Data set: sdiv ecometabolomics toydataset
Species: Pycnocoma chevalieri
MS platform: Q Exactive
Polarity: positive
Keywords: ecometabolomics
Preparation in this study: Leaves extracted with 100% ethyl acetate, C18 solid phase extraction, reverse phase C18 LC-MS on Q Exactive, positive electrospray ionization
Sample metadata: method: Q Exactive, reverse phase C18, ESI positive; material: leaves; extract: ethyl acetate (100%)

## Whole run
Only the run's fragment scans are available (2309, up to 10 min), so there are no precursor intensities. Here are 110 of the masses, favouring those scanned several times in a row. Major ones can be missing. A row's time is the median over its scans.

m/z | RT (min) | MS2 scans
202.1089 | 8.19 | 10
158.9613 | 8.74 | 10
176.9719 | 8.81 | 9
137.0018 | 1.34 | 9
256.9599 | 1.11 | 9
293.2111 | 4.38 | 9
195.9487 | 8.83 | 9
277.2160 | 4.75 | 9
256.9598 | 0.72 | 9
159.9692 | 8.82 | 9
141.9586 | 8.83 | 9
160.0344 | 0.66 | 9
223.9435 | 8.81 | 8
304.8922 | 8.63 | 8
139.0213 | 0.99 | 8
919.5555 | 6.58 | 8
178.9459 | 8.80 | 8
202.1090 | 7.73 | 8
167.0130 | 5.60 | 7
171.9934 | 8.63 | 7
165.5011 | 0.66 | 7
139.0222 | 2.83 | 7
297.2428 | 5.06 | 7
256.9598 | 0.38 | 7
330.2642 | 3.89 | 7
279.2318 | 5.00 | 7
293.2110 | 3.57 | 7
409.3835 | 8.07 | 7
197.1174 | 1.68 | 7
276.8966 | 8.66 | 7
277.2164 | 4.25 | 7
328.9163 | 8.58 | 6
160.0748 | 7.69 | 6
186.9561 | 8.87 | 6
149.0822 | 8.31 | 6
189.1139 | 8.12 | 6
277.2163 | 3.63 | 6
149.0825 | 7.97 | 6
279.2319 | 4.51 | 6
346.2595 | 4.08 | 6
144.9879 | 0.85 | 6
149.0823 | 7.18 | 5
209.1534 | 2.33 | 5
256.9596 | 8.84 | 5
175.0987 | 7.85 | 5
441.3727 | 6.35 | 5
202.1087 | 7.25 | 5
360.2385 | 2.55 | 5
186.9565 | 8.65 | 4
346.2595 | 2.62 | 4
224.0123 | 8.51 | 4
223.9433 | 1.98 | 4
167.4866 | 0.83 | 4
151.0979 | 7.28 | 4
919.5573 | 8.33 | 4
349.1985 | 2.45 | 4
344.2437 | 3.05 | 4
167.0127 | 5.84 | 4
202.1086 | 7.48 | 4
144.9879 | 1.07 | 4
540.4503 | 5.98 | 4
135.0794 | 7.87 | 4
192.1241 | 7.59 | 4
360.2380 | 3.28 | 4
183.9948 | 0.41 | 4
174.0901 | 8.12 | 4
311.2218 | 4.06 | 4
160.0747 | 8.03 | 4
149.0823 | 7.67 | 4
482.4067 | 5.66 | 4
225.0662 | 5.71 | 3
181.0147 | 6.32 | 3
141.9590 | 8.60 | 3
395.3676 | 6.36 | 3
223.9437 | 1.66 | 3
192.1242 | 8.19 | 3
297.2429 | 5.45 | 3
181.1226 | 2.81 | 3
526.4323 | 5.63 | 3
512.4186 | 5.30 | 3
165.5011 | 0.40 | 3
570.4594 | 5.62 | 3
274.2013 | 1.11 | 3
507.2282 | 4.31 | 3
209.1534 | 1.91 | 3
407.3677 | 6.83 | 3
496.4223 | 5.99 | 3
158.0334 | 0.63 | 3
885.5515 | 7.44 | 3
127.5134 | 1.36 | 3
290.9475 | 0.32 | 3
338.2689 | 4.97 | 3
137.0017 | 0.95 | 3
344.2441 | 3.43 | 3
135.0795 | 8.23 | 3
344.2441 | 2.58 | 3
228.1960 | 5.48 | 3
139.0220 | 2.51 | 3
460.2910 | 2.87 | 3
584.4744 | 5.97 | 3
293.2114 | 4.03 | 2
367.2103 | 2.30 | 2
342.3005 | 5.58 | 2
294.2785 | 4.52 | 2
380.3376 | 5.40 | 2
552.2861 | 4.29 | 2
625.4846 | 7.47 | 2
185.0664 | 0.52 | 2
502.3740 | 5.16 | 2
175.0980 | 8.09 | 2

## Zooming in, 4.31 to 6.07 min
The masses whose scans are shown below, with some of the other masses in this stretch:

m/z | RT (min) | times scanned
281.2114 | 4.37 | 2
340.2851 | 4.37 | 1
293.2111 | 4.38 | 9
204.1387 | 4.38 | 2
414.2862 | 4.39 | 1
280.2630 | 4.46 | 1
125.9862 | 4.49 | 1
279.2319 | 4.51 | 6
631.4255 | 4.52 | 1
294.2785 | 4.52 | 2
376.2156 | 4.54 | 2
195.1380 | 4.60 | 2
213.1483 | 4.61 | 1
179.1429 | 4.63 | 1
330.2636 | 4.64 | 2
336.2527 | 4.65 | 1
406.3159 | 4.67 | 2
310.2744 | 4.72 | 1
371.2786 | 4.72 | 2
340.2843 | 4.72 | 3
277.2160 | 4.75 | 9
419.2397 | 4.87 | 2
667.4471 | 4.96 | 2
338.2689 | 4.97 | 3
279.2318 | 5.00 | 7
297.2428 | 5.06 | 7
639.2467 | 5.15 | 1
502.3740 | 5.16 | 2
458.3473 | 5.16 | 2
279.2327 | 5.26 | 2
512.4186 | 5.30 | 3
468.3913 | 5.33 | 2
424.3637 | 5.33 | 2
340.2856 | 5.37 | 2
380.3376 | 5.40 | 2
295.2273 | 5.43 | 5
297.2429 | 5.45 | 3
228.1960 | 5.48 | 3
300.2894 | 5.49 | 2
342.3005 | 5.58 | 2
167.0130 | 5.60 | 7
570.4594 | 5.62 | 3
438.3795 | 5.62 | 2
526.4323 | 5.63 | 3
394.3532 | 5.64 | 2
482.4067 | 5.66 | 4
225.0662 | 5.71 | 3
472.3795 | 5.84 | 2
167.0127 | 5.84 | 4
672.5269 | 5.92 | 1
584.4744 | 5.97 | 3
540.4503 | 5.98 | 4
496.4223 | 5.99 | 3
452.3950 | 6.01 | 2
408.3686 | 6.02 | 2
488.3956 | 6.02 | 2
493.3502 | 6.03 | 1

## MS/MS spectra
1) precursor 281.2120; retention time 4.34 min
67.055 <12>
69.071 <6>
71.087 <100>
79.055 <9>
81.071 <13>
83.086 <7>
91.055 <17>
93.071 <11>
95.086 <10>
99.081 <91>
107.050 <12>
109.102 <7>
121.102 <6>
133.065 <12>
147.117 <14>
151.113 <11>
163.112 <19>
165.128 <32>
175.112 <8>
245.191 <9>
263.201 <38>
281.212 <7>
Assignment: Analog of FA 18:2;O; mass difference -16.0313, -CH4. That gives C17H28O3 ([M+H]+). The formula is firmer than the structure.
Assigned peaks: 281.212: precursor | 263.201: C17H27O2+ loss of H2O | 245.191: C17H25O+ loss of 2 H2O | 165.128: C11H17O+ | 163.112: C11H15O+ | 151.113: C10H15O+ | 147.117: C11H15+ | 121.102: C9H13+ | 109.102: C8H13+ | 99.081: C6H11O+ | 95.086: C7H11+ | 93.071: C7H9+ | 91.055: C7H7+ | 83.086: C6H11+ | 81.071: C6H9+ | 79.055: C6H7+ | 71.087: C5H11+ | 69.071: C5H9+ | 67.055: C5H7+

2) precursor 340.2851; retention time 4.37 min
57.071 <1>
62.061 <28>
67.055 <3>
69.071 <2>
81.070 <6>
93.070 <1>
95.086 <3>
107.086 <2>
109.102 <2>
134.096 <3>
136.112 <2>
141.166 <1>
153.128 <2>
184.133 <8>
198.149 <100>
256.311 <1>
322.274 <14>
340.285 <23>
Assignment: Likely formula C20H37NO3 ([M+H]+, ion C20H38NO3+). (p = 0.94).
Assigned peaks: 340.285: precursor | 322.274: C20H36NO2+ loss of H2O | 198.149: C11H20NO2+ | 184.133: C10H18NO2+ | 81.070: C6H9+ | 62.061: C2H8NO+

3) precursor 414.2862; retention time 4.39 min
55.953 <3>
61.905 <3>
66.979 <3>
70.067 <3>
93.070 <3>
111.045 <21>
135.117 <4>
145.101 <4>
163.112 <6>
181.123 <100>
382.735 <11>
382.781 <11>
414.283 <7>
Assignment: Ion formula probably C22H40NO6+. (p = 0.78).
Assigned peaks: 414.283: precursor | 181.123: C11H17O2+ | 163.112: C11H15O+ | 145.101: C11H13+ | 135.117: C10H15+ | 111.045: C6H7O2+

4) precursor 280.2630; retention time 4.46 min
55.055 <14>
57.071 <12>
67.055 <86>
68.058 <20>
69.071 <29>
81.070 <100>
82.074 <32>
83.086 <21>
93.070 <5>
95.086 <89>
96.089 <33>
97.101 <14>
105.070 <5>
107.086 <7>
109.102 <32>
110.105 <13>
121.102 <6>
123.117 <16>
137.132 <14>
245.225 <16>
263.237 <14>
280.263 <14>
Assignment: Ion formula C18H34NO+; adduct and structure open. (p = 0.95).
Assigned peaks: 280.263: precursor | 263.237: C18H31O+ loss of NH3 | 245.225: C18H29+ loss of H2O + NH3 | 137.132: C10H17+ | 123.117: C9H15+ | 121.102: C9H13+ | 109.102: C8H13+ | 107.086: C8H11+ | 105.070: C8H9+ | 97.101: C7H13+ | 95.086: C7H11+ | 93.070: C7H9+ | 83.086: C6H11+ | 81.070: C6H9+ | 69.071: C5H9+ | 67.055: C5H7+ | 57.071: C4H9+ | 55.055: C4H7+

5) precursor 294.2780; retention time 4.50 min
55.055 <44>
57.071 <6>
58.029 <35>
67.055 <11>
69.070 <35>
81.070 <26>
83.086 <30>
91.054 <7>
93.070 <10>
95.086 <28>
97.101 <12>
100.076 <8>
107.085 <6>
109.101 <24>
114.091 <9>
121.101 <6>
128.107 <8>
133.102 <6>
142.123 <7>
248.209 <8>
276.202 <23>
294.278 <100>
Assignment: Tentatively the lipid FA 18:2 amide of methylamine (C19H35NO, [M+H]+). (p = 0.69).
Assigned peaks: 294.278: precursor | 142.123: C8H16NO+ | 133.102: C10H13+ | 128.107: C7H14NO+ | 121.101: C9H13+ | 114.091: C6H12NO+ | 109.101: C8H13+ | 107.085: C8H11+ | 100.076: C5H10NO+ | 97.101: C7H13+ | 95.086: C7H11+ | 93.070: C7H9+ | 91.054: C7H7+ | 83.086: C6H11+ | 81.070: C6H9+ | 69.070: C5H9+ | 67.055: C5H7+ | 58.029: C2H4NO+ | 57.071: C4H9+ | 55.055: C4H7+

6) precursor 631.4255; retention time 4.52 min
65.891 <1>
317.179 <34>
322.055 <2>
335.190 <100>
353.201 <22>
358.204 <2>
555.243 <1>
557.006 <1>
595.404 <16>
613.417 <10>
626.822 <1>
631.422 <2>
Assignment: Precursor loses H2O to 613.417, 2 H2O to 595.404. Formula candidates: C34H65O6P2+, score 0.61; C43H55N2O2+, score 0.14. If right, neutral C34H64O6P2, [M+H]+. Assuming C34H65O6P2+: assigned ions: 613.417 C34H63O5P2+, 595.404 C34H61O4P2+, 353.201 C16H35O4P2+, 335.190 C16H33O3P2+.

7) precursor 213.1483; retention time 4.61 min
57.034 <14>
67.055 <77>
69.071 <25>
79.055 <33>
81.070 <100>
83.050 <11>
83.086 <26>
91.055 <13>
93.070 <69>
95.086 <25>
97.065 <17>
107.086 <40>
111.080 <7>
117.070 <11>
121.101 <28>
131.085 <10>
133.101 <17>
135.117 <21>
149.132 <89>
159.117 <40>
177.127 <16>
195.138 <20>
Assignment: Ion formula C12H21O3+; adduct and structure open. (p = 1.00).
Assigned peaks: 195.138: C12H19O2+ loss of H2O | 159.117: C12H15+ loss of 3 H2O | 149.132: C11H17+ loss of CH2O2 + H2O | 135.117: C10H15+ loss of C2H6O3 | 133.101: C10H13+ | 131.085: C10H11+ | 121.101: C9H13+ loss of C3H8O3 | 117.070: C9H9+ | 111.080: C7H11O+ | 107.086: C8H11+ | 97.065: C6H9O+ | 95.086: C7H11+ | 93.070: C7H9+ | 91.055: C7H7+ | 83.086: C6H11+ | 83.050: C5H7O+ | 81.070: C6H9+ | 79.055: C6H7+ | 69.071: C5H9+ | 67.055: C5H7+ | 57.034: C3H5O+

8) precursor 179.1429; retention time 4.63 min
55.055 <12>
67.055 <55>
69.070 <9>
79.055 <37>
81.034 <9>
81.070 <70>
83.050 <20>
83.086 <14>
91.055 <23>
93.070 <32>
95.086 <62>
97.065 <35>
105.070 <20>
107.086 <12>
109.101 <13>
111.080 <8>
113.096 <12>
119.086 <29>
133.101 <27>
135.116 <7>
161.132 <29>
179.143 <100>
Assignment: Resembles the [M+H-H2O]+ spectrum of FA 18:2 (m/z 263.2369); the precursor differs by -C6H12. Ion formula C12H19O+. Treat the relationship as a lead only.
Assigned peaks: 179.143: precursor | 161.132: C12H17+ loss of H2O | 135.116: C10H15+ loss of C2H4O | 133.101: C10H13+ loss of C2H6O | 119.086: C9H11+ loss of C3H8O | 111.080: C7H11O+ loss of C5H8 | 109.101: C8H13+ loss of C4H6O | 107.086: C8H11+ loss of C4H8O | 105.070: C8H9+ loss of C4H10O | 97.065: C6H9O+ loss of C6H10 | 95.086: C7H11+ loss of C5H8O | 93.070: C7H9+ loss of C5H10O | 91.055: C7H7+ loss of C5H12O | 83.086: C6H11+ loss of C6H8O | 83.050: C5H7O+ loss of C7H12 | 81.070: C6H9+ loss of C6H10O | 79.055: C6H7+ | 69.070: C5H9+ | 67.055: C5H7+ | 55.055: C4H7+

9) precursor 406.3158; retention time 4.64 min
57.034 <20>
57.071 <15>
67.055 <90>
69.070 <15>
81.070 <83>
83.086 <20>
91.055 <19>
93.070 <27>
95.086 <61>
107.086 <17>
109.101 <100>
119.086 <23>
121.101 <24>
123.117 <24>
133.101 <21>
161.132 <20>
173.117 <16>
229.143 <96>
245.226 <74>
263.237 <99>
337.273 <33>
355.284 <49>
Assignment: Likely formula C21H40O6 ([M+NH4]+, ion C21H44NO6+). (p = 0.94).
Assigned peaks: 263.237: C18H31O+ | 245.226: C18H29+ | 173.117: C9H17O3+ | 161.132: C12H17+ | 133.101: C10H13+ | 123.117: C9H15+ | 121.101: C9H13+ | 119.086: C9H11+ | 109.101: C8H13+ | 107.086: C8H11+ | 95.086: C7H11+ | 93.070: C7H9+ | 91.055: C7H7+ | 83.086: C6H11+ | 81.070: C6H9+ | 69.070: C5H9+ | 67.055: C5H7+ | 57.071: C4H9+ | 57.034: C3H5O+

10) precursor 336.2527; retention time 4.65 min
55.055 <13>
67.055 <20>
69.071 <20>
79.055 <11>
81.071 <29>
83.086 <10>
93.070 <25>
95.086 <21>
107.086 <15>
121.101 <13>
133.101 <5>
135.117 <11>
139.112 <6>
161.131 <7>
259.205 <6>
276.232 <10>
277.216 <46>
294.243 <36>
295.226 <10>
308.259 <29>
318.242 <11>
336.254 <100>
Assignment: Ion formula C20H34NO3+; adduct and structure open. (p = 1.00).
Assigned peaks: 336.254: precursor | 318.242: C20H32NO2+ loss of H2O | 308.259: C19H34NO2+ loss of CO | 295.226: C18H31O3+ loss of C2H3N | 294.243: C18H32NO2+ loss of C2H2O | 277.216: C18H29O2+ loss of C2H5NO | 276.232: C18H30NO+ loss of C2H4O2 | 259.205: C18H27O+ loss of C2H7NO2 | 139.112: C9H15O+ | 135.117: C10H15+ | 133.101: C10H13+ | 121.101: C9H13+ | 107.086: C8H11+ | 95.086: C7H11+ | 93.070: C7H9+ | 83.086: C6H11+ | 81.071: C6H9+ | 79.055: C6H7+ | 69.071: C5H9+ | 67.055: C5H7+ | 55.055: C4H7+

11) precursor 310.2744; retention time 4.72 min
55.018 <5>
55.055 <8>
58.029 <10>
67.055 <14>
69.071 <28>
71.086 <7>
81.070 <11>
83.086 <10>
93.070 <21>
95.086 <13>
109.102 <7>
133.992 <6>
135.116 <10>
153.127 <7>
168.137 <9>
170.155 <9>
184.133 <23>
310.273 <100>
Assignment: Ion formula C19H36NO2+; adduct and structure open. (p = 0.98).
Assigned peaks: 310.273: precursor | 184.133: C10H18NO2+ | 170.155: C10H20NO+ | 135.116: C10H15+ | 109.102: C8H13+ | 95.086: C7H11+ | 93.070: C7H9+ | 83.086: C6H11+ | 81.070: C6H9+ | 71.086: C5H11+ | 69.071: C5H9+ | 67.055: C5H7+ | 58.029: C2H4NO+ | 55.055: C4H7+ | 55.018: C3H3O+

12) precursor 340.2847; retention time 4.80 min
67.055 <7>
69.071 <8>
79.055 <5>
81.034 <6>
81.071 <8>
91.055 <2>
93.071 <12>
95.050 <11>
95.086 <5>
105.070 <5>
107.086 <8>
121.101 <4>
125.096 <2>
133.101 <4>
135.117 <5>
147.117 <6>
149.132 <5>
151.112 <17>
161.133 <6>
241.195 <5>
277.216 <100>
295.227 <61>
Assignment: Likely formula C20H34O3 ([M+NH4]+, ion C20H38NO3+). (p = 0.93).
Assigned peaks: 295.227: C18H31O3+ loss of C2H7N | 277.216: C18H29O2+ | 241.195: C18H25+ | 161.133: C12H17+ | 151.112: C10H15O+ | 149.132: C11H17+ | 147.117: C11H15+ | 135.117: C10H15+ | 133.101: C10H13+ | 121.101: C9H13+ | 107.086: C8H11+ | 105.070: C8H9+ | 95.086: C7H11+ | 95.050: C6H7O+ | 93.071: C7H9+ | 81.071: C6H9+ | 81.034: C5H5O+ | 79.055: C6H7+ | 69.071: C5H9+ | 67.055: C5H7+

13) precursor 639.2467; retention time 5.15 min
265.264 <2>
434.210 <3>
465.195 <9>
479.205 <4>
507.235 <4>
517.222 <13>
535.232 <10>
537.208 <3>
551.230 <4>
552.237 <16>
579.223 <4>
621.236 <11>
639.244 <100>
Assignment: Likely formula C35H34N4O8 ([M+H]+, ion C35H35N4O8+). (p = 0.91). Class: Tetrapyrroles and derivatives.
Assigned peaks: 639.244: precursor | 621.236: C35H33N4O7+ loss of H2O | 579.223: C33H31N4O6+ loss of C2H4O2 | 551.230: C32H31N4O5+ loss of C3H4O3 | 537.208: C28H31N3O8+• | 479.205: C28H31O7+

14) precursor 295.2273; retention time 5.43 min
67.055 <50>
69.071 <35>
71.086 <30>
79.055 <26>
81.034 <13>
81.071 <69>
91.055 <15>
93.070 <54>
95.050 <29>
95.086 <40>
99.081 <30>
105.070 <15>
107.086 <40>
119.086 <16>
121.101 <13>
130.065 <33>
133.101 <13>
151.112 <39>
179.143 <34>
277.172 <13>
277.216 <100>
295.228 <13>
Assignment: Tentatively the lipid FA 18:3;O (C18H30O3, [M+H]+). (p = 0.54).
Assigned peaks: 295.228: precursor | 277.216: C18H29O2+ loss of H2O | 179.143: C12H19O+ | 151.112: C10H15O+ | 133.101: C10H13+ | 121.101: C9H13+ | 119.086: C9H11+ | 107.086: C8H11+ | 105.070: C8H9+ | 99.081: C6H11O+ | 95.086: C7H11+ | 95.050: C6H7O+ | 93.070: C7H9+ | 91.055: C7H7+ | 81.071: C6H9+ | 81.034: C5H5O+ | 79.055: C6H7+ | 71.086: C5H11+ | 69.071: C5H9+ | 67.055: C5H7+

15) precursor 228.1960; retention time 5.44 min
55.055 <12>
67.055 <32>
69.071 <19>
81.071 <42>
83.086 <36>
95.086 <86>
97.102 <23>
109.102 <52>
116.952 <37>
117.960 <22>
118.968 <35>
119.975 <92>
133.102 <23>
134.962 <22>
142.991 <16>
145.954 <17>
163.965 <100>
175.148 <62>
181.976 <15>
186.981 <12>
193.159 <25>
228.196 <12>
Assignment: Ion formula C13H26NO2+; adduct and structure open. (p = 0.99).
Assigned peaks: 228.196: precursor | 193.159: C13H21O+ loss of H2O + NH3 | 175.148: C13H19+ loss of 2 H2O + NH3 | 133.102: C10H13+ | 109.102: C8H13+ | 97.102: C7H13+ | 95.086: C7H11+ | 83.086: C6H11+ | 81.071: C6H9+ | 69.071: C5H9+ | 67.055: C5H7+ | 55.055: C4H7+

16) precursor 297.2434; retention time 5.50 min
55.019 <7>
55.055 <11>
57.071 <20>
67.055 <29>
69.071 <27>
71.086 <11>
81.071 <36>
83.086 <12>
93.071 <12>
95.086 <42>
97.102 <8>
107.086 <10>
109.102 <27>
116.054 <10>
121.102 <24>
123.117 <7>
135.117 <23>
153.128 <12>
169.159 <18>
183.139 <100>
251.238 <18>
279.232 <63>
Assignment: Ion formula C18H33O3+; adduct and structure open. (p = 1.00).
Assigned peaks: 279.232: C18H31O2+ loss of H2O | 251.238: C17H31O+ loss of CH2O2 | 183.139: C11H19O2+ | 169.159: C11H21O+ | 153.128: C10H17O+ | 135.117: C10H15+ | 123.117: C9H15+ | 121.102: C9H13+ | 109.102: C8H13+ | 107.086: C8H11+ | 97.102: C7H13+ | 95.086: C7H11+ | 93.071: C7H9+ | 83.086: C6H11+ | 81.071: C6H9+ | 71.086: C5H11+ | 69.071: C5H9+ | 67.055: C5H7+ | 57.071: C4H9+ | 55.055: C4H7+ | 55.019: C3H3O+

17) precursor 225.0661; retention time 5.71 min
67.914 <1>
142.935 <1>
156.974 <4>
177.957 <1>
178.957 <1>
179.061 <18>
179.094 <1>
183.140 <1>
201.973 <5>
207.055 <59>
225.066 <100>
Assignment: Likely phenazine-1-carboxylic acid, O=C(O)c1cccc2nc3ccccc3nc12 (C13H8N2O2, [M+H]+). (p = 0.88).
Ranked candidates for C13H8N2O2 [M+H]+: phenazine-1-carboxylic acid, O=C(O)c1cccc2nc3ccccc3nc12 0.88 | other 0.12
Assigned peaks: 225.066: precursor | 207.055: C13H7N2O+ loss of H2O | 179.061: C12H7N2+ loss of CH2O2

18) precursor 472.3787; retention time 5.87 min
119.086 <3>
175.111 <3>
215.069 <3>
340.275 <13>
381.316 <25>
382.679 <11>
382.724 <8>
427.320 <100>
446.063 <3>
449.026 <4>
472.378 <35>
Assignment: Ion formula probably C30H50NO3+. (p = 0.62).
Assigned peaks: 472.378: precursor | 427.320: C28H43O3+ loss of C2H7N | 381.316: C27H41O+ loss of C3H9NO2 | 340.275: C24H36O+•

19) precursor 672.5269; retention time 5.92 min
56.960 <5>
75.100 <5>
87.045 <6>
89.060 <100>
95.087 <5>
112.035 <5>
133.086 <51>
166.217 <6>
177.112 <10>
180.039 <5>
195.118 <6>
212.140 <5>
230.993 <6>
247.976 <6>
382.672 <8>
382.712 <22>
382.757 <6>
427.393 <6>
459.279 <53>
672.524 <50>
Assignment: Likely formula C34H70O11 ([M+NH4]+, ion C34H74NO11+). (p = 0.88). Class: Organooxygen compounds.
Ranked candidates for C34H70O11 [M+NH4]+: CCCCCCCCCCCCCCOCCOCCOCCOCCOCCOCCOCCOCCOCCOCCO 0.28 | CCCCCCCCCCCCC(C)OCCOCCOCCOCCOCCOCCOCCOCCOCCOCCO (in silico) 0.05 | other 0.67
Assigned peaks: 672.524: precursor | 459.279: C20H43O11+ | 195.118: C15H15+ | 177.112: C8H17O4+ | 133.086: C6H13O3+ | 95.087: C7H11+ | 89.060: C4H9O2+ | 87.045: C4H7O2+

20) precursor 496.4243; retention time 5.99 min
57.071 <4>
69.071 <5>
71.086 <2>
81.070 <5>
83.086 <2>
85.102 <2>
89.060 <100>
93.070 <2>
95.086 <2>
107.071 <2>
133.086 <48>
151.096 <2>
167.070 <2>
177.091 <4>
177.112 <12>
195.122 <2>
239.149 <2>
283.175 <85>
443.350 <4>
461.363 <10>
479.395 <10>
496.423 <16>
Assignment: Likely formula C26H54O7 ([M+NH4]+, ion C26H58NO7+). (p = 0.90). Class: Organooxygen compounds.
Assigned peaks: 496.423: precursor | 479.395: C26H55O7+ loss of NH3 | 283.175: C12H27O7+ | 81.070: C6H9+ | 69.071: C5H9+

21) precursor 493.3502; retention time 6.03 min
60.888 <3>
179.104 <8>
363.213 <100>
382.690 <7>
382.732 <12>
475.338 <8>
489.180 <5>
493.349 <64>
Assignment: Likely formula C27H50O6 ([M+Na]+, ion C27H50NaO6+). Another ion of the same compound would help confirm this. (p = 0.83).
Assigned peaks: 493.349: precursor | 475.338: C27H48NaO5+ loss of H2O | 363.213: C19H32NaO5+ | 179.104: C9H16NaO2+

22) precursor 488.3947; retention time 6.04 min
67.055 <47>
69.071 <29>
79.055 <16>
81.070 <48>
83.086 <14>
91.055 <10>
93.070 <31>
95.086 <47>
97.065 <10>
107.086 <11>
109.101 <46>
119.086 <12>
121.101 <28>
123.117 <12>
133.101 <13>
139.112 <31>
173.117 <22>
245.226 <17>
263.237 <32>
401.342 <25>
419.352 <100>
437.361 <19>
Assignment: Appears at about the same time as scan 21, and the two masses fit one molecule, C27H50O6, as [M+Na]+ there and [M+NH4]+ here. The ion is then C27H54NO6+.
Assigned peaks: 263.237: C18H31O+ | 245.226: C18H29+ | 173.117: C9H17O3+ | 139.112: C9H15O+ | 133.101: C10H13+ | 123.117: C9H15+ | 121.101: C9H13+ | 119.086: C9H11+ | 109.101: C8H13+ | 107.086: C8H11+ | 97.065: C6H9O+ | 95.086: C7H11+ | 93.070: C7H9+ | 91.055: C7H7+ | 83.086: C6H11+ | 81.070: C6H9+ | 79.055: C6H7+ | 69.071: C5H9+ | 67.055: C5H7+

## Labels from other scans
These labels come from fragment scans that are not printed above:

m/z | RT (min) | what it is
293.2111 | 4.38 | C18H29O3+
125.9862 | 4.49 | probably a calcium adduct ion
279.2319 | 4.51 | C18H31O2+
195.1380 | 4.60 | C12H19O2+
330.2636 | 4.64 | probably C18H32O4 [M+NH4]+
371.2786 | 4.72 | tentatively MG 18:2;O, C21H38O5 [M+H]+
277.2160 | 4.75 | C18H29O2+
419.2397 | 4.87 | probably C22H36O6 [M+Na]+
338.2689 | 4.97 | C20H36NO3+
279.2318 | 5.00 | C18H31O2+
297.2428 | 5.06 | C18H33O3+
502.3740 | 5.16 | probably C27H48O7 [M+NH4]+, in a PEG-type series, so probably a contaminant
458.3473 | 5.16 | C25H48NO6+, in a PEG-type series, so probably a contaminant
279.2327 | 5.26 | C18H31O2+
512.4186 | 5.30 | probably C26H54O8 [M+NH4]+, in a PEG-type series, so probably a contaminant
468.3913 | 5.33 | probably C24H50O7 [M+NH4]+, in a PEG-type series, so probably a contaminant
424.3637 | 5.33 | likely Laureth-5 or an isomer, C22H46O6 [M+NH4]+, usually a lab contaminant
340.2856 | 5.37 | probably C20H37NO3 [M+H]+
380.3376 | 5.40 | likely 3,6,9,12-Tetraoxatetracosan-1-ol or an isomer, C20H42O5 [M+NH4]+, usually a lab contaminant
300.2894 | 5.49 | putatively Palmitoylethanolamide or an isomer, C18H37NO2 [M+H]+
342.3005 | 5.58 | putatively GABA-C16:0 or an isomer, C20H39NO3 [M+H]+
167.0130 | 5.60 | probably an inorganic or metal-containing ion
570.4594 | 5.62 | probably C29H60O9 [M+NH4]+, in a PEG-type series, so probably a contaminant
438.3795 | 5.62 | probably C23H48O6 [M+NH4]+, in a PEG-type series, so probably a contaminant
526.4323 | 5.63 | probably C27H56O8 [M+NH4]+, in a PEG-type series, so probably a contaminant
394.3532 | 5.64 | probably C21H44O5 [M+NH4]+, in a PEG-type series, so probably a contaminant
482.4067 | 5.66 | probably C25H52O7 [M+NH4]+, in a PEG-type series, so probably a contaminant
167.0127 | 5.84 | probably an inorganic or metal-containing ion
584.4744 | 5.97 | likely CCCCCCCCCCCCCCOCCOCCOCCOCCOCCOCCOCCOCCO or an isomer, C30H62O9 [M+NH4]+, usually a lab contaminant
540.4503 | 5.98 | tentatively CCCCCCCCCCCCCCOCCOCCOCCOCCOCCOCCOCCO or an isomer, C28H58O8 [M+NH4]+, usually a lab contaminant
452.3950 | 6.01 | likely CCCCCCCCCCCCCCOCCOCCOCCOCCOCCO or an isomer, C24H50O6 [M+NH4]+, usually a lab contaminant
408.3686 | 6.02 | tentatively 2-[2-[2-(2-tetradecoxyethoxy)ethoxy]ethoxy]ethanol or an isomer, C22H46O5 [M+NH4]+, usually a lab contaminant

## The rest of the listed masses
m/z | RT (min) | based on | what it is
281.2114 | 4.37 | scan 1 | probably C17H28O3 [M+H]+
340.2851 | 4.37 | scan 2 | probably C20H37NO3 [M+H]+
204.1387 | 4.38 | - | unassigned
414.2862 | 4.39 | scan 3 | tentatively C22H40NO6+
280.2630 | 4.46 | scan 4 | C18H34NO+
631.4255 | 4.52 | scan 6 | unassigned
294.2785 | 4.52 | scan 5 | tentatively FA 18:2 amide of methylamine, C19H35NO [M+H]+
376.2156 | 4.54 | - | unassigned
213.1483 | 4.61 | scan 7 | C12H21O3+
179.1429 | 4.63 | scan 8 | C12H19O+
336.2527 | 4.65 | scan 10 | C20H34NO3+
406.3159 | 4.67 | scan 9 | probably C21H40O6 [M+NH4]+
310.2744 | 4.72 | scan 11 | C19H36NO2+
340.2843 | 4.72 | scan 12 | probably C20H34O3 [M+NH4]+
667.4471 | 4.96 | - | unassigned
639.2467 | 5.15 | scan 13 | probably C35H34N4O8 [M+H]+
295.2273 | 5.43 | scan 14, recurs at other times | tentatively FA 18:3;O, C18H30O3 [M+H]+ (perhaps background, or a peak's tail)
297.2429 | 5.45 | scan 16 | C18H33O3+
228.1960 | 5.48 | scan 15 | C13H26NO2+
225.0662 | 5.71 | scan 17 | likely phenazine-1-carboxylic acid, C13H8N2O2 [M+H]+
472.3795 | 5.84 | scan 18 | tentatively C30H50NO3+
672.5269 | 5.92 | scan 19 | probably C34H70O11 [M+NH4]+, in a PEG-type series, so probably a contaminant
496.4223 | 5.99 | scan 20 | probably C26H54O7 [M+NH4]+, in a PEG-type series, so probably a contaminant
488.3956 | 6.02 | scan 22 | probably C27H50O6 [M+NH4]+
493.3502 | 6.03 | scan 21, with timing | probably [M+Na]+ of the molecule that gives 488.3956 (C27H50O6)

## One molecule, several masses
- At 6.02 min, 2 masses probably come from one molecule, C27H50O6: 488.3956 [M+NH4]+ and 493.3502 [M+Na]+.